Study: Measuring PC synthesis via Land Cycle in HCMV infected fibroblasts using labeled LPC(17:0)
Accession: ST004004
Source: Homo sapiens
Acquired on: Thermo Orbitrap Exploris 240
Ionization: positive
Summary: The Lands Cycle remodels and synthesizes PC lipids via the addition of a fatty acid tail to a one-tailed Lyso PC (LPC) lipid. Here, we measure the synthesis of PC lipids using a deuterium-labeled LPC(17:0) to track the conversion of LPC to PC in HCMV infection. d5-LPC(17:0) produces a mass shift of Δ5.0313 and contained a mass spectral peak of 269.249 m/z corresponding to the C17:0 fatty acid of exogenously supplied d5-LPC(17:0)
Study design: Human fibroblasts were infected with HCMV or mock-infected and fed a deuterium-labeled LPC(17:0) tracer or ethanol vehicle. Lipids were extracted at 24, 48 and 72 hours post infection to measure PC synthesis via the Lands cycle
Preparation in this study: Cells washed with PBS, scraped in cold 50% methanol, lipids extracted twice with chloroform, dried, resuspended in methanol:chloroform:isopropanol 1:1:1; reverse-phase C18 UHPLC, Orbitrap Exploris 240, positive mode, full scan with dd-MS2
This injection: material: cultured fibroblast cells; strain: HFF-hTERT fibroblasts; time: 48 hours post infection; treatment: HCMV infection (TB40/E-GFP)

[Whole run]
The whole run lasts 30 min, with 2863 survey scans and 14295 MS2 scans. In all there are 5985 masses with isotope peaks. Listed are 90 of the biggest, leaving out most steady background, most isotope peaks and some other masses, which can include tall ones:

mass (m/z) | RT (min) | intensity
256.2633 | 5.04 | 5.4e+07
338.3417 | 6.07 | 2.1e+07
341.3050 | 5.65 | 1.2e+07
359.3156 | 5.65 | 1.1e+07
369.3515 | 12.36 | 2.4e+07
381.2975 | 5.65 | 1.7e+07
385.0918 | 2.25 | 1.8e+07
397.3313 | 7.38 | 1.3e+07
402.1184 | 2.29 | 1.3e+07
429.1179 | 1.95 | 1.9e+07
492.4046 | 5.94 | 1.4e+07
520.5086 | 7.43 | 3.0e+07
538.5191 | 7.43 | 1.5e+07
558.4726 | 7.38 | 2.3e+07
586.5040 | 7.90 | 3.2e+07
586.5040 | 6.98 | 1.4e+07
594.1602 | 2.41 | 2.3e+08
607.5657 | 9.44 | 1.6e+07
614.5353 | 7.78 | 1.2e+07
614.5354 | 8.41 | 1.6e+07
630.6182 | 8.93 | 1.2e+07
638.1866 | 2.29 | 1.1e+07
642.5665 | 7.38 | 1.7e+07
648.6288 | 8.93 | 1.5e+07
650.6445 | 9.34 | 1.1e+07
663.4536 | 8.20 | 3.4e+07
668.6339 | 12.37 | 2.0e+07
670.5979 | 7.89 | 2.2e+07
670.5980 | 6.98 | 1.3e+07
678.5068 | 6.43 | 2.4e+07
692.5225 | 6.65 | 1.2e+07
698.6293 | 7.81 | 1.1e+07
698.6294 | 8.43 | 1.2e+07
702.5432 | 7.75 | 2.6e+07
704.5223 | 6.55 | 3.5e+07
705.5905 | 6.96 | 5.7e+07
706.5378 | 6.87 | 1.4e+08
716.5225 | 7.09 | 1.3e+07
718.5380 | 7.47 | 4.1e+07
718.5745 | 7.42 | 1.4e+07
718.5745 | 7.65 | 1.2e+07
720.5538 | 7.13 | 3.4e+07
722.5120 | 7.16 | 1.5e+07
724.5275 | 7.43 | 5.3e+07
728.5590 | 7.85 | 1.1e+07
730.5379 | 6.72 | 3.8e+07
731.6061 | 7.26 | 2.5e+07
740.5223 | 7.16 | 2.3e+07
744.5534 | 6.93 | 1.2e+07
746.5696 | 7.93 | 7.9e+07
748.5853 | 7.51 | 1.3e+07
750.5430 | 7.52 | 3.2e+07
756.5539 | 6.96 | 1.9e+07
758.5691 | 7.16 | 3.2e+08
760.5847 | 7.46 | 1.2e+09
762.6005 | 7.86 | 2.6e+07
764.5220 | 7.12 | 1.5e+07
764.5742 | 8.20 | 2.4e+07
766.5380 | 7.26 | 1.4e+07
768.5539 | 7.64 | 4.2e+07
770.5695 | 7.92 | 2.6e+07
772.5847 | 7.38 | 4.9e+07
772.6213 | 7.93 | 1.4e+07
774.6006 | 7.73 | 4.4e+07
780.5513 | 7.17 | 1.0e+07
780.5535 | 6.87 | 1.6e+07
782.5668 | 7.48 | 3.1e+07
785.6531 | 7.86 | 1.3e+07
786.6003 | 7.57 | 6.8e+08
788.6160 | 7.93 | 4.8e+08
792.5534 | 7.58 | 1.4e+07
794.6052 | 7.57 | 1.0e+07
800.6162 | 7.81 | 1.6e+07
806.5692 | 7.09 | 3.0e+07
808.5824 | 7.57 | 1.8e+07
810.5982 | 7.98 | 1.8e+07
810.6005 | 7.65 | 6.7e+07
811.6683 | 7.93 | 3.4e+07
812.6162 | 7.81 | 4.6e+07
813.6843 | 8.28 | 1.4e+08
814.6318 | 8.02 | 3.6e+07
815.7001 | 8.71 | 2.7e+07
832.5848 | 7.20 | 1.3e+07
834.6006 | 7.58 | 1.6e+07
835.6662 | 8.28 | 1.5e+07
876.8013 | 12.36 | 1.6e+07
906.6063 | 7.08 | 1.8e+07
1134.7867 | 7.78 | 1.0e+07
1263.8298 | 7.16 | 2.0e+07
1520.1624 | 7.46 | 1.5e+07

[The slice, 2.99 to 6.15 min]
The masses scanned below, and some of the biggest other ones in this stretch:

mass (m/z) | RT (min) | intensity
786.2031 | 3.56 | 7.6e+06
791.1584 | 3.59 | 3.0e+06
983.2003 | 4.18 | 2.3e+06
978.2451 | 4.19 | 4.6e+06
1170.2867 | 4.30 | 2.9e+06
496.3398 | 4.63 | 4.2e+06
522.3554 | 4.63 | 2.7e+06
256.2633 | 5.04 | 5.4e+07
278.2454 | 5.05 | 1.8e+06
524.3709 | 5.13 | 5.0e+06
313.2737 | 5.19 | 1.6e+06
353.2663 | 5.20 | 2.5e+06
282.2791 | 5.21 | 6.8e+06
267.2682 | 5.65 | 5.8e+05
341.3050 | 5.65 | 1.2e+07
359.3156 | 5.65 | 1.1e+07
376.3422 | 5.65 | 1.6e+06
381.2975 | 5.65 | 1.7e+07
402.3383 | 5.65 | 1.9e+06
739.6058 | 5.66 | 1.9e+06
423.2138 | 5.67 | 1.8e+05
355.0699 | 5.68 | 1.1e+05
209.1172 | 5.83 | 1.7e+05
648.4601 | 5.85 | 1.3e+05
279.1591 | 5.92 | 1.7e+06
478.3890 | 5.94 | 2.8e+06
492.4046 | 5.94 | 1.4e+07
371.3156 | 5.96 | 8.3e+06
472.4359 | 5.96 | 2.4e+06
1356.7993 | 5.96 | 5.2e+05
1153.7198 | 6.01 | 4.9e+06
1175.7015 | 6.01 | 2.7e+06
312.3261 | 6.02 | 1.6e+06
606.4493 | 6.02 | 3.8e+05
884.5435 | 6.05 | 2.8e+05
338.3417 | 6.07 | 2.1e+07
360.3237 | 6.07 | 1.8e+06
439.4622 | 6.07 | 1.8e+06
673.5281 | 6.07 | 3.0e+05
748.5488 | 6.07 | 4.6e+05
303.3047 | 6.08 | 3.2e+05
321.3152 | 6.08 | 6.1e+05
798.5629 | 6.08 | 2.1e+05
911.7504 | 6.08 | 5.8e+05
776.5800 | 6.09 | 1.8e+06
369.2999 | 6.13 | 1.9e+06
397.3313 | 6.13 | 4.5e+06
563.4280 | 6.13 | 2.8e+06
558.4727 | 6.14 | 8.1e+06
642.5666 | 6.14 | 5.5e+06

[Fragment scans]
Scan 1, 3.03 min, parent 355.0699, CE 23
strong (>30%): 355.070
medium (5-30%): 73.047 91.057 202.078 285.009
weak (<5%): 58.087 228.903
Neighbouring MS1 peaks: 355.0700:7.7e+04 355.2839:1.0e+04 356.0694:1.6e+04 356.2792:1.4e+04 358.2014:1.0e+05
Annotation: Likely siloxane background ion.

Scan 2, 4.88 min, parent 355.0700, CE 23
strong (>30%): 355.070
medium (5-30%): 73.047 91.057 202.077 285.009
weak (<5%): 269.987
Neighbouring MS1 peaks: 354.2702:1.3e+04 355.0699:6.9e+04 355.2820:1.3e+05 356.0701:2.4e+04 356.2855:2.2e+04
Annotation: Likely siloxane background ion. The spectrum may be mixed.

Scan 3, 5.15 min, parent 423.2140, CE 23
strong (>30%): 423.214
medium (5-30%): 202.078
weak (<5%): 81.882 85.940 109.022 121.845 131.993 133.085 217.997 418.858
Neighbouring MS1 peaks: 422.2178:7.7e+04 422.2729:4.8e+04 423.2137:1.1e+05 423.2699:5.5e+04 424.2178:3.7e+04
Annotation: Ranked ion formulas (unconfirmed): C24H32NaO5+ 0.31.

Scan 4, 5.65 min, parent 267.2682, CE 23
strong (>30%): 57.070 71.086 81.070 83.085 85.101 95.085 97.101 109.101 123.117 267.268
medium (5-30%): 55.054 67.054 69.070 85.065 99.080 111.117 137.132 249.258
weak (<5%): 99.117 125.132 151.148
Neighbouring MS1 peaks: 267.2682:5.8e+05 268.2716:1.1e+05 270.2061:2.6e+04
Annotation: Composition C18H35O+; not identified further. Class: Fatty Acyls.
Peak formulas, by exact mass: 267.268: precursor; 249.258: C18H33+ (H2O lost); 137.132: C10H17+ (C8H18O lost); 125.132: C9H17+ (C9H18O lost); 123.117: C9H15+ (C9H20O lost); 111.117: C8H15+ (C10H20O lost); 109.101: C8H13+ (C10H22O lost); 99.080: C6H11O+ (C12H24 lost); 97.101: C7H13+ (C11H22O lost); 95.085: C7H11+ (C11H24O lost); 85.101: C6H13+ (C12H22O lost); 85.065: C5H9O+ (C13H26 lost); 83.085: C6H11+ (C12H24O lost); 81.070: C6H9+ (C12H26O lost); 71.086: C5H11+ (C13H24O lost); 69.070: C5H9+ (C13H26O lost); 67.054: C5H7+; 57.070: C4H9+; 55.054: C4H7+

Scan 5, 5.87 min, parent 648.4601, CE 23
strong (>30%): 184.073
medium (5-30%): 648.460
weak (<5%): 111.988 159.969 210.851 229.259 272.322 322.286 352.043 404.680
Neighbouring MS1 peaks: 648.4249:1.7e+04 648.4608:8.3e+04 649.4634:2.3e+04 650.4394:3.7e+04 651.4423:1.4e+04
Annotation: Fragments are those of a phosphatidylcholine. Mass fits PC 26:1, C34H66NO8P, as [M+H]+.
Peak formulas, by exact mass: 648.460: precursor; 184.073: C5H15NO4P+

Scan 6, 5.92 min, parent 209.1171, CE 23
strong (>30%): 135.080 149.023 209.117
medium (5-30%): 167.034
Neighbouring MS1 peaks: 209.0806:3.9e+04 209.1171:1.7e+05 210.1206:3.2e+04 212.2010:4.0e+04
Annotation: Composition C12H17O3+; not identified further.
Peak formulas, by exact mass: 209.117: precursor; 135.080: C9H11O+ (C3H6O2 lost)

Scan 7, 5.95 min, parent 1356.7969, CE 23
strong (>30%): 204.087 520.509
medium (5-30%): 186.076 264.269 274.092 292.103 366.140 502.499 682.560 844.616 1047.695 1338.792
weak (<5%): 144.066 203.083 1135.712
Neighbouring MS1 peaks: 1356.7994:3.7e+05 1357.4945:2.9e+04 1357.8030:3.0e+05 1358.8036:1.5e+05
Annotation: Likely formula C65H117N3O26 ([M+H]+, ion C65H118N3O26+). Class: Sphingolipids.
Peak formulas, by exact mass: 1338.792: C65H116N3O25+ (H2O lost); 1047.695: C54H99N2O17+; 844.616: C46H86NO12+; 502.499: C34H64NO+; 366.140: C14H24NO10+; 292.103: C11H18NO8+; 274.092: C11H16NO7+; 264.269: C18H34N+; 204.087: C8H14NO5+; 186.076: C8H12NO4+
Ranked candidates for C65H117N3O26 [M+H]+: GM2 d18:1/16:0, CCCCCCCCCCCCCC=CC(O)C(COC1OC(CO)C(OC2OC(CO)C(OC3OC(CO)C(O)C(O)C3NC(C)=O)C(OC3(C(=O)O)CC(O)C(NC(C)=O)C(C(O)C(O)CO)O3)C2O)C(O)C1O)NC(=O)CCCCCCCCCCCCCCC, p=0.47; GM2 d20:1/14:0, CCCCCCCCCCCCCCCC=CC(O)C(COC1OC(CO)C(OC2OC(CO)C(OC3OC(CO)C(O)C(O)C3NC(C)=O)C(OC3(C(=O)O)CC(O)C(NC(C)=O)C(C(O)C(O)CO)O3)C2O)C(O)C1O)NC(=O)CCCCCCCCCCCCC, p=0.04; CCCCCCCCCCCCCC=CC(O)C(COC1OC(CO)C(OC2OC(CO)C(OC3OC(COC4(C(=O)O)CC(O)C(NC(C)=O)C(C(O)C(O)CO)O4)C(O)C(O)C3NC(C)=O)C(O)C2O)C(O)C1O)NC(=O)CCCCCCCCCCCCCCC, p=0.04; not listed, p=0.45

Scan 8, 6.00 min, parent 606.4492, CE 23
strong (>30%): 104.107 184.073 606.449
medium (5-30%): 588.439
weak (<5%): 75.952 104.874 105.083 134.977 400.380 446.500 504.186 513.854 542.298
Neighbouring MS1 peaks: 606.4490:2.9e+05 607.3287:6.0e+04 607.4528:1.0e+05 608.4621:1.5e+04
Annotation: Level 3: LPC 24:1 | C32H64NO7P | [M+H]+. Double-bond position and branching are not determined.
Peak formulas, by exact mass: 606.449: precursor; 588.439: C32H63NO6P+ (H2O lost); 184.073: C5H15NO4P+; 104.107: C5H14NO+

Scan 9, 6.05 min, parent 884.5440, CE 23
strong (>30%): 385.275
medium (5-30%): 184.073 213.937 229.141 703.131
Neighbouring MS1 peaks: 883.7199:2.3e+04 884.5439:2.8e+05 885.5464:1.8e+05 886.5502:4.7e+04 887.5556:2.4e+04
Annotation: Tentative composition C50H79NO10P+.
Peak formulas, by exact mass: 385.275: C28H35N+•; 184.073: C5H15NO4P+

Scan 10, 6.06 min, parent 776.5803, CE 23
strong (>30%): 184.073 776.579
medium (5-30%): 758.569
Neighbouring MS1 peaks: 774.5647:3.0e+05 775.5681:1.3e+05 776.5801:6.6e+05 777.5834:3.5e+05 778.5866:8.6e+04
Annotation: Probably PC 34:1;O, C42H82NO9P, as [M+H]+.
Peak formulas, by exact mass: 776.579: precursor; 758.569: C42H81NO8P+ (H2O lost); 184.073: C5H15NO4P+

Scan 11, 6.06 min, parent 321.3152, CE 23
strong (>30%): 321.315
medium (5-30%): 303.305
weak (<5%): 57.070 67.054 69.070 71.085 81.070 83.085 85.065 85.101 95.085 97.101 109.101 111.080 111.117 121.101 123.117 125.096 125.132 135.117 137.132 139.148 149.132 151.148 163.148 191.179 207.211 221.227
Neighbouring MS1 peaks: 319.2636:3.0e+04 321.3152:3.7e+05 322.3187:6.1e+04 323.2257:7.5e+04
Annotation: Composition C22H41O+; not identified further. Class: Fatty Acyls.
Peak formulas, by exact mass: 321.315: precursor; 303.305: C22H39+ (H2O lost); 221.227: C16H29+ (C6H12O lost); 191.179: C14H23+ (C8H18O lost); 163.148: C12H19+ (C10H22O lost); 151.148: C11H19+ (C11H22O lost); 149.132: C11H17+ (C11H24O lost); 139.148: C10H19+ (C12H22O lost); 137.132: C10H17+ (C12H24O lost); 135.117: C10H15+ (C12H26O lost); 125.132: C9H17+ (C13H24O lost); 123.117: C9H15+ (C13H26O lost); 121.101: C9H13+; 111.117: C8H15+; 111.080: C7H11O+; 109.101: C8H13+; 97.101: C7H13+; 95.085: C7H11+; 85.101: C6H13+; 83.085: C6H11+; 81.070: C6H9+; 71.085: C5H11+; 69.070: C5H9+; 67.054: C5H7+; 57.070: C4H9+

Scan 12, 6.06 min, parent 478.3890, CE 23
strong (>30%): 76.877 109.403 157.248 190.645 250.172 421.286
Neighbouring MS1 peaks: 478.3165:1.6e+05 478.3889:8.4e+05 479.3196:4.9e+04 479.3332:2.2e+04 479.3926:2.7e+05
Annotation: Tentative composition C29H52NO4+. Some main peaks are unassigned, so the spectrum may be mixed.

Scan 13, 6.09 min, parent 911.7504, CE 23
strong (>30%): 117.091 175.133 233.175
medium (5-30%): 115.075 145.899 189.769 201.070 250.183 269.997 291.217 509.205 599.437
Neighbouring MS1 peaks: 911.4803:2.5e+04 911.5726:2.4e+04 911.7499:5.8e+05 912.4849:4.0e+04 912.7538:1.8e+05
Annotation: Not annotated.

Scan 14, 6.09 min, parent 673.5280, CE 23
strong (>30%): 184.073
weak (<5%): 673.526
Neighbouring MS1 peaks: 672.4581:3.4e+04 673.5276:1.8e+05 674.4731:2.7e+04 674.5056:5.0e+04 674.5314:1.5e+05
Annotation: Fragments are those of a sphingomyelin. Mass fits SM 32:2;O2, C37H73N2O6P, as [M+H]+.
Peak formulas, by exact mass: 673.526: precursor; 184.073: C5H15NO4P+

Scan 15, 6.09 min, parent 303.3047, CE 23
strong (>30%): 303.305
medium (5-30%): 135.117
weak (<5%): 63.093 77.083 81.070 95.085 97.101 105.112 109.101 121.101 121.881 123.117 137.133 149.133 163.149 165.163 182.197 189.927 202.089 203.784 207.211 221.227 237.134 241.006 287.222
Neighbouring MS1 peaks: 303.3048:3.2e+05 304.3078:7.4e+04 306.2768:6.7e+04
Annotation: Comes out with scan 11, and together they fit one molecule, C22H40O, as [M+H]+ there and [M+H-H2O]+ here. So this ion is probably C22H39+.
Peak formulas, by exact mass: 303.305: precursor; 221.227: C16H29+ (C6H10 lost); 207.211: C15H27+ (C7H12 lost); 165.163: C12H21+ (C10H18 lost); 163.149: C12H19+ (C10H20 lost); 149.133: C11H17+ (C11H22 lost); 137.133: C10H17+ (C12H22 lost); 135.117: C10H15+ (C12H24 lost); 123.117: C9H15+ (C13H24 lost); 121.101: C9H13+ (C13H26 lost); 109.101: C8H13+ (C14H26 lost); 97.101: C7H13+; 95.085: C7H11+; 81.070: C6H9+

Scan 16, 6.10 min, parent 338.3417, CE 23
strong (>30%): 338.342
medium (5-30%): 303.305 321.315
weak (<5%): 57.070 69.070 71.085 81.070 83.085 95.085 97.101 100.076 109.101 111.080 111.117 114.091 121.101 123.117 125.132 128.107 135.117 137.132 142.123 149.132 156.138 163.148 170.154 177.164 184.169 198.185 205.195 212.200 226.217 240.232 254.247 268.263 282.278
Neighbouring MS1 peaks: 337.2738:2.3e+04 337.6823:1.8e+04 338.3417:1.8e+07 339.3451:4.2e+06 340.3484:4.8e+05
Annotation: Appears at about the same time as scan 11, and the two masses fit one molecule, C22H40O, as [M+H]+ there and [M+NH4]+ here. So this ion is probably C22H44NO+.
Peak formulas, by exact mass: 338.342: precursor; 321.315: C22H41O+ (NH3 lost); 303.305: C22H39+ (H2O + NH3 lost); 282.278: C18H36NO+ (C4H8 lost); 268.263: C17H34NO+ (C5H10 lost); 254.247: C16H32NO+ (C6H12 lost); 240.232: C15H30NO+ (C7H14 lost); 226.217: C14H28NO+ (C8H16 lost); 212.200: C13H26NO+ (C9H18 lost); 198.185: C12H24NO+ (C10H20 lost); 184.169: C11H22NO+ (C11H22 lost); 177.164: C13H21+; 170.154: C10H20NO+ (C12H24 lost); 163.148: C12H19+; 156.138: C9H18NO+ (C13H26 lost); 149.132: C11H17+; 142.123: C8H16NO+ (C14H28 lost); 137.132: C10H17+; 135.117: C10H15+; 128.107: C7H14NO+; 125.132: C9H17+; 123.117: C9H15+; 121.101: C9H13+; 114.091: C6H12NO+; 111.117: C8H15+; 111.080: C7H11O+; 109.101: C8H13+; 100.076: C5H10NO+; 97.101: C7H13+; 95.085: C7H11+; 83.085: C6H11+; 81.070: C6H9+; 71.085: C5H11+; 69.070: C5H9+; 57.070: C4H9+

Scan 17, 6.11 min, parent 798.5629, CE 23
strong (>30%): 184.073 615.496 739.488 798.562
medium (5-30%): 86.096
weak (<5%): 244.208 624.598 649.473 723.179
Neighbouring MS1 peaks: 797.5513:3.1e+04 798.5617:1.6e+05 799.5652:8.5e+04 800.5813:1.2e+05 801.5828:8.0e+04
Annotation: Elutes with scan 10, and together they fit one molecule, C42H82NO9P, as [M+H]+ there and [M+Na]+ here. So this ion is probably C42H82NNaO9P+.
Peak formulas, by exact mass: 798.562: precursor; 739.488: C39H73NaO9P+ (C3H9N lost); 615.496: C37H68NaO5+ (C5H14NO4P lost); 86.096: C5H12N+

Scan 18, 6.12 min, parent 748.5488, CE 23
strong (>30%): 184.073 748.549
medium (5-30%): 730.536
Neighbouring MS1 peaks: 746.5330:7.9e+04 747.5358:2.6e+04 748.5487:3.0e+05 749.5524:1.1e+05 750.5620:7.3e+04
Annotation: Tentatively the lipid PC 32:1;O (C40H78NO9P, [M+H]+).
Peak formulas, by exact mass: 748.549: precursor; 730.536: C40H77NO8P+ (H2O lost); 184.073: C5H15NO4P+

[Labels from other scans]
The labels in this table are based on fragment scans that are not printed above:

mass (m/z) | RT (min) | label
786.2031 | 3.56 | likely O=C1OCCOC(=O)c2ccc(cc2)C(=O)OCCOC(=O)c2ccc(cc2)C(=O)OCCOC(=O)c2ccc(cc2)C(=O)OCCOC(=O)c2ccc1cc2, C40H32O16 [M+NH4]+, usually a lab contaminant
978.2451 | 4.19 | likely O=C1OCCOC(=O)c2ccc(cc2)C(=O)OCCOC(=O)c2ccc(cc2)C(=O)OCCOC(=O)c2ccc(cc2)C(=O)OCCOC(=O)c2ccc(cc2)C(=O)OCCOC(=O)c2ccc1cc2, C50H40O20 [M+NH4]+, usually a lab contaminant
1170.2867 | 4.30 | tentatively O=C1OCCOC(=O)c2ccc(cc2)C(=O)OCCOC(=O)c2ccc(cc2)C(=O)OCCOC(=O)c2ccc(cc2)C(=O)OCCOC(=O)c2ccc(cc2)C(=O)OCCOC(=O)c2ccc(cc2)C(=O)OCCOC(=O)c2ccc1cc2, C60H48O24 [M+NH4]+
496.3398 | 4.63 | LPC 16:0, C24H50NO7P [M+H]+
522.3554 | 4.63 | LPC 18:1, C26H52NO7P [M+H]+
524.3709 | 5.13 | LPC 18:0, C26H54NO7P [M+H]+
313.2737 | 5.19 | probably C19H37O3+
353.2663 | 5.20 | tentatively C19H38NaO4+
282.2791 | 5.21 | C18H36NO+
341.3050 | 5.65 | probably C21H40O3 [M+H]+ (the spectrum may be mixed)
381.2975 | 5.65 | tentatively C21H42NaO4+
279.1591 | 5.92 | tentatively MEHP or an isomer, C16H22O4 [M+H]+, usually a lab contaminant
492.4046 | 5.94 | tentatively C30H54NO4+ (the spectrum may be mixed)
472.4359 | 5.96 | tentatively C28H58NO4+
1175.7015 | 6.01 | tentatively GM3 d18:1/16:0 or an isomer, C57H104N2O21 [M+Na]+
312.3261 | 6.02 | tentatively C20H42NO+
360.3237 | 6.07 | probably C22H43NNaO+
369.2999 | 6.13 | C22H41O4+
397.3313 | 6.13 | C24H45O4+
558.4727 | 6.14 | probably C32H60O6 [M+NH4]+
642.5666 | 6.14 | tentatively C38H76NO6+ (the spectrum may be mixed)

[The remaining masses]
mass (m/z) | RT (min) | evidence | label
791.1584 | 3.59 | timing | probably [M+Na]+ of the molecule that gives 786.2031 (C40H32O16), usually a lab contaminant
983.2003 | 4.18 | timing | probably [M+Na]+ of the molecule that gives 978.2451 (C50H40O20), usually a lab contaminant
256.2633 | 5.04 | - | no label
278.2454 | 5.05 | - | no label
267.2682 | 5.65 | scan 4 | C18H35O+
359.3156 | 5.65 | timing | probably [M+H]+ of the molecule that gives 381.2975 (tentatively C21H42O4)
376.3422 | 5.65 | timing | probably [M+NH4]+ of the molecule that gives 381.2975 (tentatively C21H42O4)
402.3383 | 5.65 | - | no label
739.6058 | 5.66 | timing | probably [2M+Na]+ of the molecule that gives 381.2975 (tentatively C21H42O4)
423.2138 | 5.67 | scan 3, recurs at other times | no label (perhaps background, or a peak's tail)
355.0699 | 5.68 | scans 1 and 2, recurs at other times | probably a siloxane background ion (perhaps background, or a peak's tail)
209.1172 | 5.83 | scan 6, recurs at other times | C12H17O3+ (perhaps background, or a peak's tail)
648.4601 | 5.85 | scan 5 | PC 26:1, C34H66NO8P [M+H]+
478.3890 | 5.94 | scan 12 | tentatively C29H52NO4+ (the spectrum may be mixed)
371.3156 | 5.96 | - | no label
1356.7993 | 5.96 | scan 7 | probably C65H117N3O26 [M+H]+
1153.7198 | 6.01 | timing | probably [M+H]+ of the molecule that gives 1175.7015 (tentatively GM3 d18:1/16:0 or an isomer)
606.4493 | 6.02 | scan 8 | LPC 24:1, C32H64NO7P [M+H]+
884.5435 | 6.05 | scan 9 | tentatively C50H79NO10P+
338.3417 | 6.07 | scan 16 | C22H44NO+
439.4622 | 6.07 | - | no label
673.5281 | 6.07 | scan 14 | SM 32:2;O2, C37H73N2O6P [M+H]+
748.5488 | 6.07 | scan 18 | tentatively PC 32:1;O, C40H78NO9P [M+H]+
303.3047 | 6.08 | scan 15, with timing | C22H39+, probably an in-source fragment of the molecule that gives 338.3417 (C22H44NO+)
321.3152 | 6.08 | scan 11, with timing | C22H41O+, probably an in-source fragment of the molecule that gives 338.3417 (C22H44NO+)
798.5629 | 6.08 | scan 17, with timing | probably [M+Na]+ of the molecule that gives 776.5800 (likely PC 34:1;O)
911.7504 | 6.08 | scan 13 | no label
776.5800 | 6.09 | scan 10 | likely PC 34:1;O, C42H82NO9P [M+H]+
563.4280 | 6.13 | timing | probably [M+Na]+ of the molecule that gives 558.4727 (C32H60O6)

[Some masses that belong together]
- At 3.56 min, 2 masses probably come from one molecule, likely O=C1OCCOC(=O)c2ccc(cc2)C(=O)OCCOC(=O)c2ccc(cc2)C(=O)OCCOC(=O)c2ccc(cc2)C(=O)OCCOC(=O)c2ccc1cc2 (C40H32O16), usually a lab contaminant: 786.2031 [M+NH4]+ and 791.1584 [M+Na]+.
- At 4.19 min, 2 masses probably come from one molecule, likely O=C1OCCOC(=O)c2ccc(cc2)C(=O)OCCOC(=O)c2ccc(cc2)C(=O)OCCOC(=O)c2ccc(cc2)C(=O)OCCOC(=O)c2ccc(cc2)C(=O)OCCOC(=O)c2ccc1cc2 (C50H40O20), usually a lab contaminant: 978.2451 [M+NH4]+ and 983.2003 [M+Na]+.
- At 5.65 min, 4 masses probably come from one molecule, C21H42O4: 381.2975 [M+Na]+, 359.3156 [M+H]+, 376.3422 [M+NH4]+ and 739.6058 [2M+Na]+.
- At 6.01 min, 2 masses probably come from one molecule, tentatively GM3 d18:1/16:0 or an isomer (C57H104N2O21): 1175.7015 [M+Na]+ and 1153.7198 [M+H]+.
- At 6.09 min, 2 masses probably come from one molecule, likely PC 34:1;O (C42H82NO9P): 776.5800 [M+H]+ and 798.5629 [M+Na]+.
- At 6.14 min, 2 masses probably come from one molecule, C32H60O6: 558.4727 [M+NH4]+ and 563.4280 [M+Na]+.